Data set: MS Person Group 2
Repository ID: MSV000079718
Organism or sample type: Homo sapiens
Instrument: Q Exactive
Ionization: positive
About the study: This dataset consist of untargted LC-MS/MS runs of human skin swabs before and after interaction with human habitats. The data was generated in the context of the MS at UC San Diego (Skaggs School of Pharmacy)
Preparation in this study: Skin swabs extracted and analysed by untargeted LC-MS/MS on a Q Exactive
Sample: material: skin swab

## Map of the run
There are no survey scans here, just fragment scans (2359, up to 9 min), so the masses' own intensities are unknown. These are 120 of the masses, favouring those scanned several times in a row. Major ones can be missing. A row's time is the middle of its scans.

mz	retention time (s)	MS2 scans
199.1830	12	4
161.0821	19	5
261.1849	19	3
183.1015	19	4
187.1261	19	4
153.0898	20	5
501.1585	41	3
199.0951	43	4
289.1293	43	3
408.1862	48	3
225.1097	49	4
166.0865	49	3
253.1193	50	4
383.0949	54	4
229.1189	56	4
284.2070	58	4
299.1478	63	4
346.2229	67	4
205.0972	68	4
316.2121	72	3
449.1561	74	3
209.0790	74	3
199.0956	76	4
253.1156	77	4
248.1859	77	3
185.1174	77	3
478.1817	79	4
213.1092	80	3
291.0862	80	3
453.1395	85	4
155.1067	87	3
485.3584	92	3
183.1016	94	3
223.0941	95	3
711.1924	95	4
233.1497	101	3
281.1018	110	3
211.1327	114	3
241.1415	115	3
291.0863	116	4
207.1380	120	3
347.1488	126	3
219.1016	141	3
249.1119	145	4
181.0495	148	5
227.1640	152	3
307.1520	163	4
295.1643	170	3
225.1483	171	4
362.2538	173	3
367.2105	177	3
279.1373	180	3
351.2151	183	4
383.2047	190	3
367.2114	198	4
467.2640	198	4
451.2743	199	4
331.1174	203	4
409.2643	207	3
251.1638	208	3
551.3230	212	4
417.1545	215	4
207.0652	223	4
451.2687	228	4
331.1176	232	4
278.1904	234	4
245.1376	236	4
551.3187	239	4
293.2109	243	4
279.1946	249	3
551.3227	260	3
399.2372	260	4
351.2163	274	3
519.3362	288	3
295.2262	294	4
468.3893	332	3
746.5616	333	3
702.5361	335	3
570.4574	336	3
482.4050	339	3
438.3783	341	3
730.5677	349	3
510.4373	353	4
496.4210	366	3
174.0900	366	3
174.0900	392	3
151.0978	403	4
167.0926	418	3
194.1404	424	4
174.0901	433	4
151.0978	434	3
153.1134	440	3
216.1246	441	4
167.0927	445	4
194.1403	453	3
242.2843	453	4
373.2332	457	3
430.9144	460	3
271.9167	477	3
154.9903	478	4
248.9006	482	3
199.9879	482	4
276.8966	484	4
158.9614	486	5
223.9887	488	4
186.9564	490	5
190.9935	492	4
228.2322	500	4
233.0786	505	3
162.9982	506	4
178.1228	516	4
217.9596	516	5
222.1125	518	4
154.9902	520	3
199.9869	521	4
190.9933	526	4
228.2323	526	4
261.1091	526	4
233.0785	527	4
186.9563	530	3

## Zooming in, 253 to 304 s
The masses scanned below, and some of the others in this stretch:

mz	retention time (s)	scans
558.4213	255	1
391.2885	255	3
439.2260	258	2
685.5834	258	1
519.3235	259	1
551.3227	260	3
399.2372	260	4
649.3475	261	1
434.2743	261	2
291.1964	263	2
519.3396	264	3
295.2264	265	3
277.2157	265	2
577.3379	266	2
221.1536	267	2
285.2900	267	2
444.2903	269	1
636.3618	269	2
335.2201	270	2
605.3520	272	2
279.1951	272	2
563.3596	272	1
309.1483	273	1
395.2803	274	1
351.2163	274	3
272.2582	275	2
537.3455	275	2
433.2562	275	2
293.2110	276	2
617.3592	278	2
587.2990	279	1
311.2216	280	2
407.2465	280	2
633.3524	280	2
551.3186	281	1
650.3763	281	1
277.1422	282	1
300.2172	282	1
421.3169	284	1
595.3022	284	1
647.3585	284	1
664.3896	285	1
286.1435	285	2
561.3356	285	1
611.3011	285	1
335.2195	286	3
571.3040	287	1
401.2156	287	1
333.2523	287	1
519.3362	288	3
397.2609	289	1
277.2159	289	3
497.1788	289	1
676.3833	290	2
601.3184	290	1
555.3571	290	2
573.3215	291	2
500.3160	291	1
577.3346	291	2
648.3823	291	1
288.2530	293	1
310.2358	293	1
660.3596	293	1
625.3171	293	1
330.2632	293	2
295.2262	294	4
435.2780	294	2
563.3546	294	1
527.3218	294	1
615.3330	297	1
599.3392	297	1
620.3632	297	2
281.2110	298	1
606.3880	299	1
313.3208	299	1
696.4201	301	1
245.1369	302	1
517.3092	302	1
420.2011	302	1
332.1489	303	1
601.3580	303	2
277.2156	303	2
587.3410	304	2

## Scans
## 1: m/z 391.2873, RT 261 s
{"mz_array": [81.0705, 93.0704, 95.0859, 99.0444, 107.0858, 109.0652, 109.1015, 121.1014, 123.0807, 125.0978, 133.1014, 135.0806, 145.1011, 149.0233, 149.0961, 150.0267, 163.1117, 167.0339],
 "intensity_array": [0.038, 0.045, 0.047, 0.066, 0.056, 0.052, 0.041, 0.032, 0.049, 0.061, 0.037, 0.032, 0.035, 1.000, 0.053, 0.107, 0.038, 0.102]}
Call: Small ions: 149.0961 C10H13O+, 109.0652 C7H9O+, 107.0858 C8H11+, 99.0444 C5H7O2+. Tentative formulas, best first: C21H43O4S+, score 0.28.

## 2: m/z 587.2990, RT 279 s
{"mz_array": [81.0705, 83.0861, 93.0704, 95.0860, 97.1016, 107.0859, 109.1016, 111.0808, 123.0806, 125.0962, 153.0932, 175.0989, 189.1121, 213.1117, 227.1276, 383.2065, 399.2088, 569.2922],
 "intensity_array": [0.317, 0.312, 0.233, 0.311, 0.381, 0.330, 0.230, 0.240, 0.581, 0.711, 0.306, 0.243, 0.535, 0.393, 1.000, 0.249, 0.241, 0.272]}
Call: Small ions: 111.0808 C7H11O+, 109.1016 C8H13+, 107.0859 C8H11+, 97.1016 C7H13+, 95.0860 C7H11+, 93.0704 C7H9+, 83.0861 C6H11+, 81.0705 C6H9+.

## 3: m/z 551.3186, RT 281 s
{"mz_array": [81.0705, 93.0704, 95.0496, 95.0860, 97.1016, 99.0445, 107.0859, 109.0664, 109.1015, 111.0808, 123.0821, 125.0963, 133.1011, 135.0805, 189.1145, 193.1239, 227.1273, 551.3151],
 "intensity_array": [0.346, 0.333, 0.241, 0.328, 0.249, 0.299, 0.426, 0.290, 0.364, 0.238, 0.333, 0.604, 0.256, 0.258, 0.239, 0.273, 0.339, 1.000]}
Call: Small ions: 133.1011 C10H13+, 111.0808 C7H11O+, 109.1015 C8H13+, 107.0859 C8H11+, 99.0445 C5H7O2+, 97.1016 C7H13+, 95.0860 C7H11+, 95.0496 C6H7O+, 93.0704 C7H9+, 81.0705 C6H9+. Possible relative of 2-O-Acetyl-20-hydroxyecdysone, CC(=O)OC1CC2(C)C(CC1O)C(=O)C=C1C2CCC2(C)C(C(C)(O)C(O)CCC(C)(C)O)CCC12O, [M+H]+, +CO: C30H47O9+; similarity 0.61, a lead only.

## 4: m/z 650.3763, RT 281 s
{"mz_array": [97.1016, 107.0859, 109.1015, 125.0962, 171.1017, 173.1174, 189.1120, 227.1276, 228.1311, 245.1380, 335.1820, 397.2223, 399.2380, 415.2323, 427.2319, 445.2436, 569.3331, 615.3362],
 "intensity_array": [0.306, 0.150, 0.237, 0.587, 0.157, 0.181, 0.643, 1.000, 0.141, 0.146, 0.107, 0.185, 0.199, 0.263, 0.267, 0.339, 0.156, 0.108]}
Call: Tentative composition C31H56NO13+.
Peak formulas, by exact mass:
- m/z 97.1016 C7H13+
- m/z 107.0859 C8H11+
- m/z 109.1015 C8H13+
- m/z 171.1017 C9H15O3+
- m/z 173.1174 C9H17O3+
- m/z 189.1120 C9H17O4+
- m/z 227.1276 C12H19O4+
- m/z 245.1380 C12H21O5+
- m/z 397.2223 C21H33O7+
- m/z 399.2380 C21H35O7+
- m/z 415.2323 C21H35O8+
- m/z 427.2319 C22H35O8+
- m/z 445.2436 C22H37O9+
- m/z 569.3331 C30H49O10+
- m/z 615.3362 C31H51O12+ loss of H2O + NH3

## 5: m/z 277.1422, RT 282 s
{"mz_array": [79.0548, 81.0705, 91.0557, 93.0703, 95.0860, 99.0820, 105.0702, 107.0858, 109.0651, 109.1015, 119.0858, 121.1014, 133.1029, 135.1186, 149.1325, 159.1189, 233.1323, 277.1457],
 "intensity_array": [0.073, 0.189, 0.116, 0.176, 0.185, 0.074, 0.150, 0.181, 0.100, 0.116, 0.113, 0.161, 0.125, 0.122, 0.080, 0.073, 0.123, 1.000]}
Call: Small ions: 149.1325 C11H17+, 121.1014 C9H13+, 119.0858 C9H11+, 109.1015 C8H13+, 109.0651 C7H9O+, 107.0858 C8H11+, 105.0702 C8H9+, 95.0860 C7H11+, 93.0703 C7H9+, 81.0705 C6H9+, 79.0548 C6H7+. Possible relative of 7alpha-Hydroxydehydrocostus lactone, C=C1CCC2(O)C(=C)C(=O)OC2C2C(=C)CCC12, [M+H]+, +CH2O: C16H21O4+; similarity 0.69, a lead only.

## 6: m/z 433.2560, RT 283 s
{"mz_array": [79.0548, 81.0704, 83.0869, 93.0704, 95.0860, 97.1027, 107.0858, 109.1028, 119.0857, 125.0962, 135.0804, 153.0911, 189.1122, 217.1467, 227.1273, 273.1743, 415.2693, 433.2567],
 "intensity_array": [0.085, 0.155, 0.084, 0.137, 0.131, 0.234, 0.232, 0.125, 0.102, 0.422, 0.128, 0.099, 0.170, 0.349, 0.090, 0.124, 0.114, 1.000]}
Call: Small ions: 119.0857 C9H11+, 107.0858 C8H11+, 95.0860 C7H11+, 93.0704 C7H9+, 81.0704 C6H9+, 79.0548 C6H7+.

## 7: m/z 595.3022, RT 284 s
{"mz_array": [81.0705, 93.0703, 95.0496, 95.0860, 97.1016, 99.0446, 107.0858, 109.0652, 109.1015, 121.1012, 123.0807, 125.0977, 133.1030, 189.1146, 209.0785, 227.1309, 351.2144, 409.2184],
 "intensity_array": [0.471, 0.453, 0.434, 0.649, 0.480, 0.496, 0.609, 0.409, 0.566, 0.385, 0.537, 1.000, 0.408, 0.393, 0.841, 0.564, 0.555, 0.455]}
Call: Small ions: 121.1012 C9H13+, 109.1015 C8H13+, 109.0652 C7H9O+, 107.0858 C8H11+, 99.0446 C5H7O2+, 97.1016 C7H13+, 95.0860 C7H11+, 95.0496 C6H7O+, 93.0703 C7H9+, 81.0705 C6H9+.

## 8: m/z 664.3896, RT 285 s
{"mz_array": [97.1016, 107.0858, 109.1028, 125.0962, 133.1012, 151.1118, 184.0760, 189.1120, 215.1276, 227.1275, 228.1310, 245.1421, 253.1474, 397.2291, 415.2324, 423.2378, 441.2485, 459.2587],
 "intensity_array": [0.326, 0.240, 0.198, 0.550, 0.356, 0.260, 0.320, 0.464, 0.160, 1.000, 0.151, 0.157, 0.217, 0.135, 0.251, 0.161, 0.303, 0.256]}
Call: Small ions: 151.1118 C10H15O+, 133.1012 C10H13+, 107.0858 C8H11+, 97.1016 C7H13+.

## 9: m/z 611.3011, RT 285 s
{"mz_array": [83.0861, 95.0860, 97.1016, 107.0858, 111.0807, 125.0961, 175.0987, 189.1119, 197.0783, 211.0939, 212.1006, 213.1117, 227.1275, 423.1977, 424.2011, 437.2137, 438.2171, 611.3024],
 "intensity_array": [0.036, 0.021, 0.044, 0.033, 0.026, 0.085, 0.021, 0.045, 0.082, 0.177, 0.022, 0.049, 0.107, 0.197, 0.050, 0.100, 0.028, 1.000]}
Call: Tentative composition C29H48NaO12+.
Peak formulas, by exact mass:
- m/z 83.0861 C6H11+
- m/z 95.0860 C7H11+
- m/z 97.1016 C7H13+
- m/z 107.0858 C8H11+
- m/z 111.0807 C7H11O+
- m/z 189.1119 C9H17O4+
- m/z 197.0783 C8H14NaO4+
- m/z 211.0939 C9H16NaO4+
- m/z 213.1117 C11H17O4+
- m/z 227.1275 C12H19O4+
- m/z 423.1977 C20H32NaO8+
- m/z 437.2137 C21H34NaO8+
- m/z 611.3024 precursor

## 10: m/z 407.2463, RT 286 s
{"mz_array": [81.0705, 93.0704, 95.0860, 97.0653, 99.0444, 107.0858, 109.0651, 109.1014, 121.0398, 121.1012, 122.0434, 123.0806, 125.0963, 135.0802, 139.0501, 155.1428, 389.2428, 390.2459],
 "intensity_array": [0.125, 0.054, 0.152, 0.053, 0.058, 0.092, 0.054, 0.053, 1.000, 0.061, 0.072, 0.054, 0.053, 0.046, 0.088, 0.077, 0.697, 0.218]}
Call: Small ions: 155.1428 C10H19O+, 139.0501 C6H7N2O2+, 121.1012 C9H13+, 109.1014 C8H13+, 109.0651 C7H9O+, 107.0858 C8H11+, 99.0444 C5H7O2+, 97.0653 C6H9O+, 95.0860 C7H11+, 93.0704 C7H9+, 81.0705 C6H9+.

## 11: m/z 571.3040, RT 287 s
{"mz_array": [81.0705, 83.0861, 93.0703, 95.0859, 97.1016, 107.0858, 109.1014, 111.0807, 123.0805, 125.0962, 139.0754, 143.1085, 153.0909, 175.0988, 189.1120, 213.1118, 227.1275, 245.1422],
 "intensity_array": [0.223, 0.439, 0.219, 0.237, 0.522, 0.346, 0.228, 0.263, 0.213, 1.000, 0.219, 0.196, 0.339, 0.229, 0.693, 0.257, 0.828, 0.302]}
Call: Small ions: 111.0807 C7H11O+, 109.1014 C8H13+, 107.0858 C8H11+, 97.1016 C7H13+, 95.0859 C7H11+, 93.0703 C7H9+, 83.0861 C6H11+, 81.0705 C6H9+. Tentative formulas, best first: C28H47N2O8S+, score 0.23.

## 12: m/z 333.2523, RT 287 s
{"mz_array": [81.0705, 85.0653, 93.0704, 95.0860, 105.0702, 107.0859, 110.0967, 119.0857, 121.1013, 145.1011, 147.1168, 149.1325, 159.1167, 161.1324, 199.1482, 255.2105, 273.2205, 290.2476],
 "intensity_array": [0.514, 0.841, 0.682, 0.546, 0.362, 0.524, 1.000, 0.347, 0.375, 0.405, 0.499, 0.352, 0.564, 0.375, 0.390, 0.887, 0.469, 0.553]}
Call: Mass differences fit HNCO to 290.2476. Small ions: 161.1324 C12H17+, 159.1167 C12H15+, 149.1325 C11H17+, 147.1168 C11H15+, 145.1011 C11H13+, 121.1013 C9H13+, 119.0857 C9H11+, 110.0967 C7H12N+, 107.0859 C8H11+, 105.0702 C8H9+, 95.0860 C7H11+, 93.0704 C7H9+, 85.0653 C5H9O+, 81.0705 C6H9+. Tentative formulas, best first: C20H33N2O2+, score 0.23.

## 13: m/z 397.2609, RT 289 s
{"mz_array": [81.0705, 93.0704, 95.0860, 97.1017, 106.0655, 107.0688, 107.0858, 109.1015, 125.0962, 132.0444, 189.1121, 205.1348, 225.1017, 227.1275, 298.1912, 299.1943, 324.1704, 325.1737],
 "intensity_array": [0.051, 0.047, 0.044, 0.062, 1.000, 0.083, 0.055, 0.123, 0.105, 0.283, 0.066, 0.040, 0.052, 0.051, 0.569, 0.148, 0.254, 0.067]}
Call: Likely formula C23H32N4O2 ([M+H]+, ion C23H33N4O2+). Confidence 0.78. Class: Benzene and substituted derivatives.
Ranked candidates for C23H32N4O2 [M+H]+:
- 0.43 CCCCNC(=O)Nc1ccc(Cc2ccc(NC(=O)NCCCC)cc2)cc1
- 0.05 CC(C)CNC(=O)Nc1ccc(Cc2ccc(NC(=O)NCC(C)C)cc2)cc1
- 0.52 not listed
Peak formulas, by exact mass:
- m/z 81.0705 C6H9+
- m/z 93.0704 C7H9+
- m/z 95.0860 C7H11+
- m/z 97.1017 C7H13+
- m/z 106.0655 C7H8N+
- m/z 107.0858 C8H11+
- m/z 109.1015 C8H13+
- m/z 132.0444 C8H6NO+
- m/z 225.1017 C14H13N2O+
- m/z 298.1912 C18H24N3O+ loss of C5H9NO
- m/z 324.1704 C19H22N3O2+ loss of C4H11N

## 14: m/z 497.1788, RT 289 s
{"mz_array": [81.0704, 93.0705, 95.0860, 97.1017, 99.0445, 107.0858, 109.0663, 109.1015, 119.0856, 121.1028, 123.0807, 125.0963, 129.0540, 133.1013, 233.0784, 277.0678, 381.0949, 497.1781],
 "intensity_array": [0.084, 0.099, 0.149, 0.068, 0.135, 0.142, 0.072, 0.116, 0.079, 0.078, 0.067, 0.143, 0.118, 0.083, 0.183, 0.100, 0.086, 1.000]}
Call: Tentative composition C25H30NaO9+. Another ion of the same compound would help confirm this. Confidence 0.63.
Peak formulas, by exact mass:
- m/z 81.0704 C6H9+
- m/z 93.0705 C7H9+
- m/z 95.0860 C7H11+
- m/z 97.1017 C7H13+
- m/z 99.0445 C5H7O2+
- m/z 107.0858 C8H11+
- m/z 109.1015 C8H13+
- m/z 119.0856 C9H11+
- m/z 129.0540 C6H9O3+
- m/z 133.1013 C10H13+
- m/z 233.0784 C11H14NaO4+
- m/z 277.0678 C12H14NaO6+
- m/z 381.0949 C19H18NaO7+
- m/z 497.1781 precursor

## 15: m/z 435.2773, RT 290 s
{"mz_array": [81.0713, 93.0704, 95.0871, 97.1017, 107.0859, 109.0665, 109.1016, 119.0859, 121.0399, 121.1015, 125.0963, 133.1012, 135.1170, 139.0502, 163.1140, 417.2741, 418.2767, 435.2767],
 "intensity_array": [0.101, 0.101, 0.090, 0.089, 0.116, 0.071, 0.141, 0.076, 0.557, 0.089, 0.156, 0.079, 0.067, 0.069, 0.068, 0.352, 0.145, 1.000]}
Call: Small ions: 139.0502 C6H7N2O2+, 135.1170 C10H15+, 133.1012 C10H13+, 121.1015 C9H13+, 119.0859 C9H11+, 109.1016 C8H13+, 107.0859 C8H11+, 97.1017 C7H13+, 93.0704 C7H9+.

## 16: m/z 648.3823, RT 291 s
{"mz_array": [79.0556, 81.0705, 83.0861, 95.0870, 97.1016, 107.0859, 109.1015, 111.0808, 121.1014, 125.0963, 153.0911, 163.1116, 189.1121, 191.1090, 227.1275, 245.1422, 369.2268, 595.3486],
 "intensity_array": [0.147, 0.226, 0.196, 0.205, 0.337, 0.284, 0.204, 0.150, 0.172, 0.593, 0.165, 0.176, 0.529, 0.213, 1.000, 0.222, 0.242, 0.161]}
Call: Small ions: 163.1116 C11H15O+, 121.1014 C9H13+, 111.0808 C7H11O+, 109.1015 C8H13+, 107.0859 C8H11+, 97.1016 C7H13+, 83.0861 C6H11+, 81.0705 C6H9+.

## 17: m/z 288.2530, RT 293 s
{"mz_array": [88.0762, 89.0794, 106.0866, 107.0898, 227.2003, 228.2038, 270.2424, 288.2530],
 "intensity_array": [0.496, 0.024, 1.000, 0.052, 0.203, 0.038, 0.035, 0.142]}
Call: Lauryl diethanolamide, CCCCCCCCCCCC(=O)N(CCO)CCO or a close isomer (C16H33NO3, [M+H]+). Confidence 0.99. Class: Fatty Acyls.
Ranked candidates for C16H33NO3 [M+H]+:
- 0.16 Lauryl diethanolamide, CCCCCCCCCCCC(=O)N(CCO)CCO
- 0.84 not listed
Peak formulas, by exact mass:
- m/z 88.0762 C4H10NO+
- m/z 106.0866 C4H12NO2+
- m/z 227.2003 C14H27O2+ loss of C2H7NO
- m/z 288.2530 precursor

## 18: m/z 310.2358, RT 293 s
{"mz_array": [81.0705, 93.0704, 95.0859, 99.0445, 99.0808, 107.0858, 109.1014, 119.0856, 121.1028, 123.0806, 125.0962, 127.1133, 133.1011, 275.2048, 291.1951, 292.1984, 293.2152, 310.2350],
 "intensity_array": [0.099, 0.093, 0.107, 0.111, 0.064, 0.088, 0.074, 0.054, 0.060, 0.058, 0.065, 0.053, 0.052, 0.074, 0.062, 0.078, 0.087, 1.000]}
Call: Appears at about the same time as scan 17, and the two masses fit one molecule, C16H33NO3, as [M+H]+ there and [M+Na]+ here. From this scan alone: Small ions: 133.1011 C10H13+, 119.0856 C9H11+, 109.1014 C8H13+, 107.0858 C8H11+, 99.0808 C6H11O+, 99.0445 C5H7O2+, 95.0859 C7H11+, 93.0704 C7H9+, 81.0705 C6H9+.

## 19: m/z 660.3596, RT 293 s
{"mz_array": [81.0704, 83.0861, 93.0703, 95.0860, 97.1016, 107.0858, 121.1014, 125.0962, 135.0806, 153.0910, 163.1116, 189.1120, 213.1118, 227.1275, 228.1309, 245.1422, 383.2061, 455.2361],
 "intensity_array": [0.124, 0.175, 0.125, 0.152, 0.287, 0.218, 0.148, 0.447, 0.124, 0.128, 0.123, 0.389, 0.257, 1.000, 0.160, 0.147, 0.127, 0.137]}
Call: Tentative formulas, best first: C32H54NO13+, score 0.63. The first would be C32H50O13 as [M+NH4]+. Assuming C32H54NO13+: peaks explained: 383.2061 C20H31O7+, 227.1275 C12H19O4+, 213.1118 C11H17O4+, 189.1120 C9H17O4+, 163.1116 C11H15O+, 153.0910 C9H13O2+, 121.1014 C9H13+, 107.0858 C8H11+, 97.1016 C7H13+, 95.0860 C7H11+, 93.0703 C7H9+, 83.0861 C6H11+, 81.0704 C6H9+.

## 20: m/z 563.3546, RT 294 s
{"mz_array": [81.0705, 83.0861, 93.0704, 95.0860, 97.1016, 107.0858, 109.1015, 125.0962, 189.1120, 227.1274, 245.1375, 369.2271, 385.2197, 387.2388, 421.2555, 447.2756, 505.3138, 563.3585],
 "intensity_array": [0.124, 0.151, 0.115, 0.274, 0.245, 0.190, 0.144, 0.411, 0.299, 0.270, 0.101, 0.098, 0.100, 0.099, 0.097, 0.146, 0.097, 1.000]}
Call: Tentative composition C30H52NaO8+. Another ion of the same compound would help confirm this. Confidence 0.60.
Peak formulas, by exact mass:
- m/z 81.0705 C6H9+
- m/z 83.0861 C6H11+
- m/z 93.0704 C7H9+
- m/z 95.0860 C7H11+
- m/z 97.1016 C7H13+
- m/z 107.0858 C8H11+
- m/z 109.1015 C8H13+
- m/z 189.1120 C9H17O4+
- m/z 227.1274 C12H19O4+
- m/z 369.2271 C20H33O6+
- m/z 385.2197 C18H34NaO7+
- m/z 387.2388 C20H35O7+
- m/z 421.2555 C22H38NaO6+
- m/z 505.3138 C27H46NaO7+ loss of C3H6O
- m/z 563.3585 precursor

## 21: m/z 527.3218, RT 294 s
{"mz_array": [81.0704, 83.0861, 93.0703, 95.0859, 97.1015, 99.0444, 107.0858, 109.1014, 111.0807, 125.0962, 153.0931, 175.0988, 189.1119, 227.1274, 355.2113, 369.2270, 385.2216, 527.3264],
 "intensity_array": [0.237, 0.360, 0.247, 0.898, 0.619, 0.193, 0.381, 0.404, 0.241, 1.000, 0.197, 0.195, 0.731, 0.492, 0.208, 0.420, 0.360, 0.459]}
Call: Tentative formulas, best first: C28H47O9+, score 0.80. Assuming C28H47O9+: fragments: 385.2216 C20H33O7+, 369.2270 C20H33O6+, 355.2113 C19H31O6+, 227.1274 C12H19O4+, 189.1119 C9H17O4+, 111.0807 C7H11O+, 109.1014 C8H13+, 107.0858 C8H11+, 99.0444 C5H7O2+, 97.1015 C7H13+, 95.0859 C7H11+, 93.0703 C7H9+, 83.0861 C6H11+, 81.0704 C6H9+.

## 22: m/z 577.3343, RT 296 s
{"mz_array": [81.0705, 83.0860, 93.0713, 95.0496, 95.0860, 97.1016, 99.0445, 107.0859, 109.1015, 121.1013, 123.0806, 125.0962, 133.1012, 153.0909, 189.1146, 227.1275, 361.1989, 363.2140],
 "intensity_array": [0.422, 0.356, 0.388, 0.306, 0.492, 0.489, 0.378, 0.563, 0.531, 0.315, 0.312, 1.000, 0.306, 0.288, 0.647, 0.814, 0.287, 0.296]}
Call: Small ions: 133.1012 C10H13+, 121.1013 C9H13+, 109.1015 C8H13+, 107.0859 C8H11+, 99.0445 C5H7O2+, 97.1016 C7H13+, 95.0860 C7H11+, 95.0496 C6H7O+, 83.0860 C6H11+, 81.0705 C6H9+.

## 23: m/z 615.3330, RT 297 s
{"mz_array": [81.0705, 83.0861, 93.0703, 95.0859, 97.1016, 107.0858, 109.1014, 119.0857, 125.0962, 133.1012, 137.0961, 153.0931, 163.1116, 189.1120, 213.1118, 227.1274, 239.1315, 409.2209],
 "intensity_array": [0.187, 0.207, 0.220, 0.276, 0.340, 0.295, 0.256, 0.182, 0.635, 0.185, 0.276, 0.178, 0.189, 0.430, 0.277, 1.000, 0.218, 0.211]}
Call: Small ions: 163.1116 C11H15O+, 137.0961 C9H13O+, 133.1012 C10H13+, 119.0857 C9H11+, 109.1014 C8H13+, 107.0858 C8H11+, 97.1016 C7H13+, 95.0859 C7H11+, 93.0703 C7H9+, 83.0861 C6H11+, 81.0705 C6H9+. Tentative formulas, best first: C29H52NaO12+, score 0.08.

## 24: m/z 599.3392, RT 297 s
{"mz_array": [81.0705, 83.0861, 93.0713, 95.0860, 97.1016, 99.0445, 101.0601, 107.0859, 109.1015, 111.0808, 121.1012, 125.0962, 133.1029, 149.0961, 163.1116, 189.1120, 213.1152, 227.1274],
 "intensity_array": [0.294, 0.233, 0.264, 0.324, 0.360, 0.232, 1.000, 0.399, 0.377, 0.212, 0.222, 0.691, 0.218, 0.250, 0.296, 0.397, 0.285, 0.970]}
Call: Small ions: 163.1116 C11H15O+, 149.0961 C10H13O+, 121.1012 C9H13+, 111.0808 C7H11O+, 109.1015 C8H13+, 107.0859 C8H11+, 101.0601 C5H9O2+, 99.0445 C5H7O2+, 97.1016 C7H13+, 95.0860 C7H11+, 83.0861 C6H11+, 81.0705 C6H9+.

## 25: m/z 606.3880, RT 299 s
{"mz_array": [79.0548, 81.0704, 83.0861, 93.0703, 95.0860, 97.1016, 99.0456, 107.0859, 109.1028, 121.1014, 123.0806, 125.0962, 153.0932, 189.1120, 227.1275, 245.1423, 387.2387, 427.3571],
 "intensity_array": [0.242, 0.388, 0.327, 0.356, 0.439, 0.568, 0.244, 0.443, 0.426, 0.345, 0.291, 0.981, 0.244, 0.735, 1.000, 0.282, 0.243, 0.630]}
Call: Tentative composition C30H56NO11+. Confidence 0.88.
Peak formulas, by exact mass:
- m/z 79.0548 C6H7+
- m/z 81.0704 C6H9+
- m/z 83.0861 C6H11+
- m/z 93.0703 C7H9+
- m/z 95.0860 C7H11+
- m/z 97.1016 C7H13+
- m/z 107.0859 C8H11+
- m/z 121.1014 C9H13+
- m/z 189.1120 C9H17O4+
- m/z 227.1275 C12H19O4+
- m/z 387.2387 C20H35O7+
- m/z 427.3571 C29H47O2+

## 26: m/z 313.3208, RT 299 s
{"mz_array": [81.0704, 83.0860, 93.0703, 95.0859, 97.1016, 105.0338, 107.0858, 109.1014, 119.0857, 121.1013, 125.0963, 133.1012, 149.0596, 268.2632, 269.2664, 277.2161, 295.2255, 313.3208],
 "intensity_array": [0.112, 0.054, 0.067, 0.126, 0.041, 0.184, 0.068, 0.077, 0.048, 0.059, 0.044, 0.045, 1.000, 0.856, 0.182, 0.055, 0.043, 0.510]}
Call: Tentative composition C19H41N2O+.

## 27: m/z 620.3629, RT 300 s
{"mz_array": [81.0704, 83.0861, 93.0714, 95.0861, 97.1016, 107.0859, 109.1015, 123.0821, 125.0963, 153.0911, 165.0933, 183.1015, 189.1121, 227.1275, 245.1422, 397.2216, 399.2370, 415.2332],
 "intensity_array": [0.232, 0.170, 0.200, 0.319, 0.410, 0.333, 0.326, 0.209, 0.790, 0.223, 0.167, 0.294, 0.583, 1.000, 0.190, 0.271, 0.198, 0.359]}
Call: Tentative composition C30H54NO12+.
Peak formulas, by exact mass:
- m/z 81.0704 C6H9+
- m/z 83.0861 C6H11+
- m/z 95.0861 C7H11+
- m/z 97.1016 C7H13+
- m/z 107.0859 C8H11+
- m/z 109.1015 C8H13+
- m/z 153.0911 C9H13O2+
- m/z 183.1015 C10H15O3+
- m/z 189.1121 C9H17O4+
- m/z 227.1275 C12H19O4+
- m/z 397.2216 C21H33O7+
- m/z 399.2370 C21H35O7+
- m/z 415.2332 C21H35O8+

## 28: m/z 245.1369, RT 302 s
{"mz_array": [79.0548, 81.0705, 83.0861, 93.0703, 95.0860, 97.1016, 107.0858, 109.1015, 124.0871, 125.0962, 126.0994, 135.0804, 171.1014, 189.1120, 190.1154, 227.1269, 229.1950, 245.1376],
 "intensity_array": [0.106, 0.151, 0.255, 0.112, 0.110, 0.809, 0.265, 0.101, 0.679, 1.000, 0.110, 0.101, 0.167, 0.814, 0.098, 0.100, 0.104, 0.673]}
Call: Tentative composition C12H21O5+. Confidence 0.67.
Peak formulas, by exact mass:
- m/z 79.0548 C6H7+
- m/z 81.0705 C6H9+
- m/z 83.0861 C6H11+
- m/z 93.0703 C7H9+
- m/z 95.0860 C7H11+
- m/z 97.1016 C7H13+
- m/z 107.0858 C8H11+
- m/z 109.1015 C8H13+
- m/z 171.1014 C9H15O3+ loss of C3H6O2
- m/z 189.1120 C9H17O4+ loss of C3H4O
- m/z 227.1269 C12H19O4+ loss of H2O
- m/z 245.1376 precursor

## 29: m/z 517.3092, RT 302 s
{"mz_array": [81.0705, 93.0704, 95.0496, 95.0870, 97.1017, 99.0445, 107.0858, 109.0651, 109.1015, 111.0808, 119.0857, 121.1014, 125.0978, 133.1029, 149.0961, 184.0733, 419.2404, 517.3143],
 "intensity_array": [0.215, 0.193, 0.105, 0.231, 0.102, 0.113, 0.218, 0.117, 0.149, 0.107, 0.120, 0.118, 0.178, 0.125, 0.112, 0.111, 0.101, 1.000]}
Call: Small ions: 149.0961 C10H13O+, 121.1014 C9H13+, 119.0857 C9H11+, 111.0808 C7H11O+, 109.1015 C8H13+, 109.0651 C7H9O+, 107.0858 C8H11+, 99.0445 C5H7O2+, 97.1017 C7H13+, 95.0496 C6H7O+, 93.0704 C7H9+, 81.0705 C6H9+.

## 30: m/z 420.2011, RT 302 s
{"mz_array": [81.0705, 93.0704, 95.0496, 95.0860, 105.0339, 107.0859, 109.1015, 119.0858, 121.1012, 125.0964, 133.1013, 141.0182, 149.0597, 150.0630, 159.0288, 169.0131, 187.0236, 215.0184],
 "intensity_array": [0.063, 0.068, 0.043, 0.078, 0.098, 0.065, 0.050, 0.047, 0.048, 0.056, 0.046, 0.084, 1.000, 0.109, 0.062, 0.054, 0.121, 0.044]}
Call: [M+NH4]+ of C22H26O7; best candidate, uncertain: 2-[2-[2-(2-benzoyloxyethoxy)ethoxy]ethoxy]ethyl benzoate, O=C(OCCOCCOCCOCCOC(=O)c1ccccc1)c1ccccc1. Confidence 0.65. Class: Benzene and substituted derivatives. This scan alone may not settle the call.
Ranked candidates for C22H26O7 [M+NH4]+:
- 0.65 2-[2-[2-(2-benzoyloxyethoxy)ethoxy]ethoxy]ethyl benzoate, O=C(OCCOCCOCCOCCOC(=O)c1ccccc1)c1ccccc1
- 0.35 not listed
Peak formulas, by exact mass:
- m/z 81.0705 C6H9+
- m/z 93.0704 C7H9+
- m/z 95.0496 C6H7O+
- m/z 95.0860 C7H11+
- m/z 105.0339 C7H5O+
- m/z 107.0859 C8H11+
- m/z 109.1015 C8H13+
- m/z 119.0858 C9H11+
- m/z 121.1012 C9H13+
- m/z 133.1013 C10H13+
- m/z 141.0182 C6H5O4+
- m/z 149.0597 C9H9O2+
- m/z 159.0288 C6H7O5+
- m/z 169.0131 C7H5O5+
- m/z 187.0236 C7H7O6+
- m/z 215.0184 C8H7O7+

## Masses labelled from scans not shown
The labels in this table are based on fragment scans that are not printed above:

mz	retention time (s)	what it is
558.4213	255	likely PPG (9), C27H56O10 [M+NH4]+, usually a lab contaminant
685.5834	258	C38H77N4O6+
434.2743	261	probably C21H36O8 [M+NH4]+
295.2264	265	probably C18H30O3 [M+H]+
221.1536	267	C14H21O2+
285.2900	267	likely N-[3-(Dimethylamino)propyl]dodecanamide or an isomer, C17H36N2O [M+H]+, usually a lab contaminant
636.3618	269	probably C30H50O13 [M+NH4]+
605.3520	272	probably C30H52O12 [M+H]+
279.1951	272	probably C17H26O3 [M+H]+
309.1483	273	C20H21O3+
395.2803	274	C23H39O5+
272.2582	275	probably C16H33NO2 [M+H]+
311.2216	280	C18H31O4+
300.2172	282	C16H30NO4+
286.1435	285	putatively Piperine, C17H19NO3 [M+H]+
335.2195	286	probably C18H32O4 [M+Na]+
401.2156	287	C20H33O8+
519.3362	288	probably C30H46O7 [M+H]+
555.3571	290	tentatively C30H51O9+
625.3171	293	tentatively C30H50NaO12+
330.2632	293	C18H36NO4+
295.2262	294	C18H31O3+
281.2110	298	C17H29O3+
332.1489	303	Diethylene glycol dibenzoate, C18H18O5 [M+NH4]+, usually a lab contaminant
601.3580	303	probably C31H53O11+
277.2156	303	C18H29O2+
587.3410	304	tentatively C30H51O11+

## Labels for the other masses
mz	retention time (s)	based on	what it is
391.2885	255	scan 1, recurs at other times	unassigned (perhaps background, or a peak's tail)
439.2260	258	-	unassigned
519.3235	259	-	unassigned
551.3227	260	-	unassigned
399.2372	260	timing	probably [M+H-H2O]+ of the molecule that gives 434.2743 (C21H36O8)
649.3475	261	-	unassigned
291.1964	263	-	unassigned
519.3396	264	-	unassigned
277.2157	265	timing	probably [M+H-H2O]+ of the molecule that gives 295.2264 (C18H30O3)
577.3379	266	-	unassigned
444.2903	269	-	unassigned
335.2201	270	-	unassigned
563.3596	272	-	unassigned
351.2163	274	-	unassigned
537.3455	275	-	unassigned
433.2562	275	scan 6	unassigned
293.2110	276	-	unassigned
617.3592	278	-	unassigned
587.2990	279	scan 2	unassigned
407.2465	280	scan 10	unassigned
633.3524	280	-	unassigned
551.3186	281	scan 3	unassigned
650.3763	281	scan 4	tentatively C31H56NO13+
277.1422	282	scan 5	unassigned
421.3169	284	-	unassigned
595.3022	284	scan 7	unassigned
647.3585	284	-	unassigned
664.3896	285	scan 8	unassigned
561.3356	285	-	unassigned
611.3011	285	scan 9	tentatively C29H48NaO12+
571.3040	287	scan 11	unassigned
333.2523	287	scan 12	unassigned
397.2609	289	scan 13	probably C23H32N4O2 [M+H]+
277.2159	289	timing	probably [M+H-2H2O]+ of the molecule that gives 335.2195 (C18H32O4)
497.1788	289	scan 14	tentatively C25H30NaO9+
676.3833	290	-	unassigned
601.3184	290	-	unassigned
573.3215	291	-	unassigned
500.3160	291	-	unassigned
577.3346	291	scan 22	unassigned
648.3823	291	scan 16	unassigned
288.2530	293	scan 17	Lauryl diethanolamide or an isomer, C16H33NO3 [M+H]+, usually a lab contaminant
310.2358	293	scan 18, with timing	probably [M+Na]+ of the molecule that gives 288.2530 (Lauryl diethanolamide or an isomer), usually a lab contaminant
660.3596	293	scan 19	unassigned
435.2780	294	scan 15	unassigned
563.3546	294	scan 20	tentatively C30H52NaO8+
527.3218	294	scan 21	unassigned
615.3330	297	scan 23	unassigned
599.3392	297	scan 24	unassigned
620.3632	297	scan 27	tentatively C30H54NO12+
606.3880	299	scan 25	tentatively C30H56NO11+
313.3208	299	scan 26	tentatively C19H41N2O+
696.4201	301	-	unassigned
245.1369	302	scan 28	tentatively C12H21O5+
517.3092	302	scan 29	unassigned
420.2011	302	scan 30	tentatively 2-[2-[2-(2-benzoyloxyethoxy)ethoxy]ethoxy]ethyl benzoate, C22H26O7 [M+NH4]+, usually a lab contaminant

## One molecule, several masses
- At 261 s, 2 masses probably come from one molecule, C21H36O8: 434.2743 [M+NH4]+ and 399.2372 [M+H-H2O]+.
- At 265 s, 2 masses probably come from one molecule, C18H30O3: 295.2264 [M+H]+ and 277.2157 [M+H-H2O]+.
- At 286 s, 2 masses probably come from one molecule, C18H32O4: 335.2195 [M+Na]+ and 277.2159 [M+H-2H2O]+.
- At 293 s, 2 masses probably come from one molecule, Lauryl diethanolamide or an isomer (C16H33NO3), usually a lab contaminant: 288.2530 [M+H]+ and 310.2358 [M+Na]+.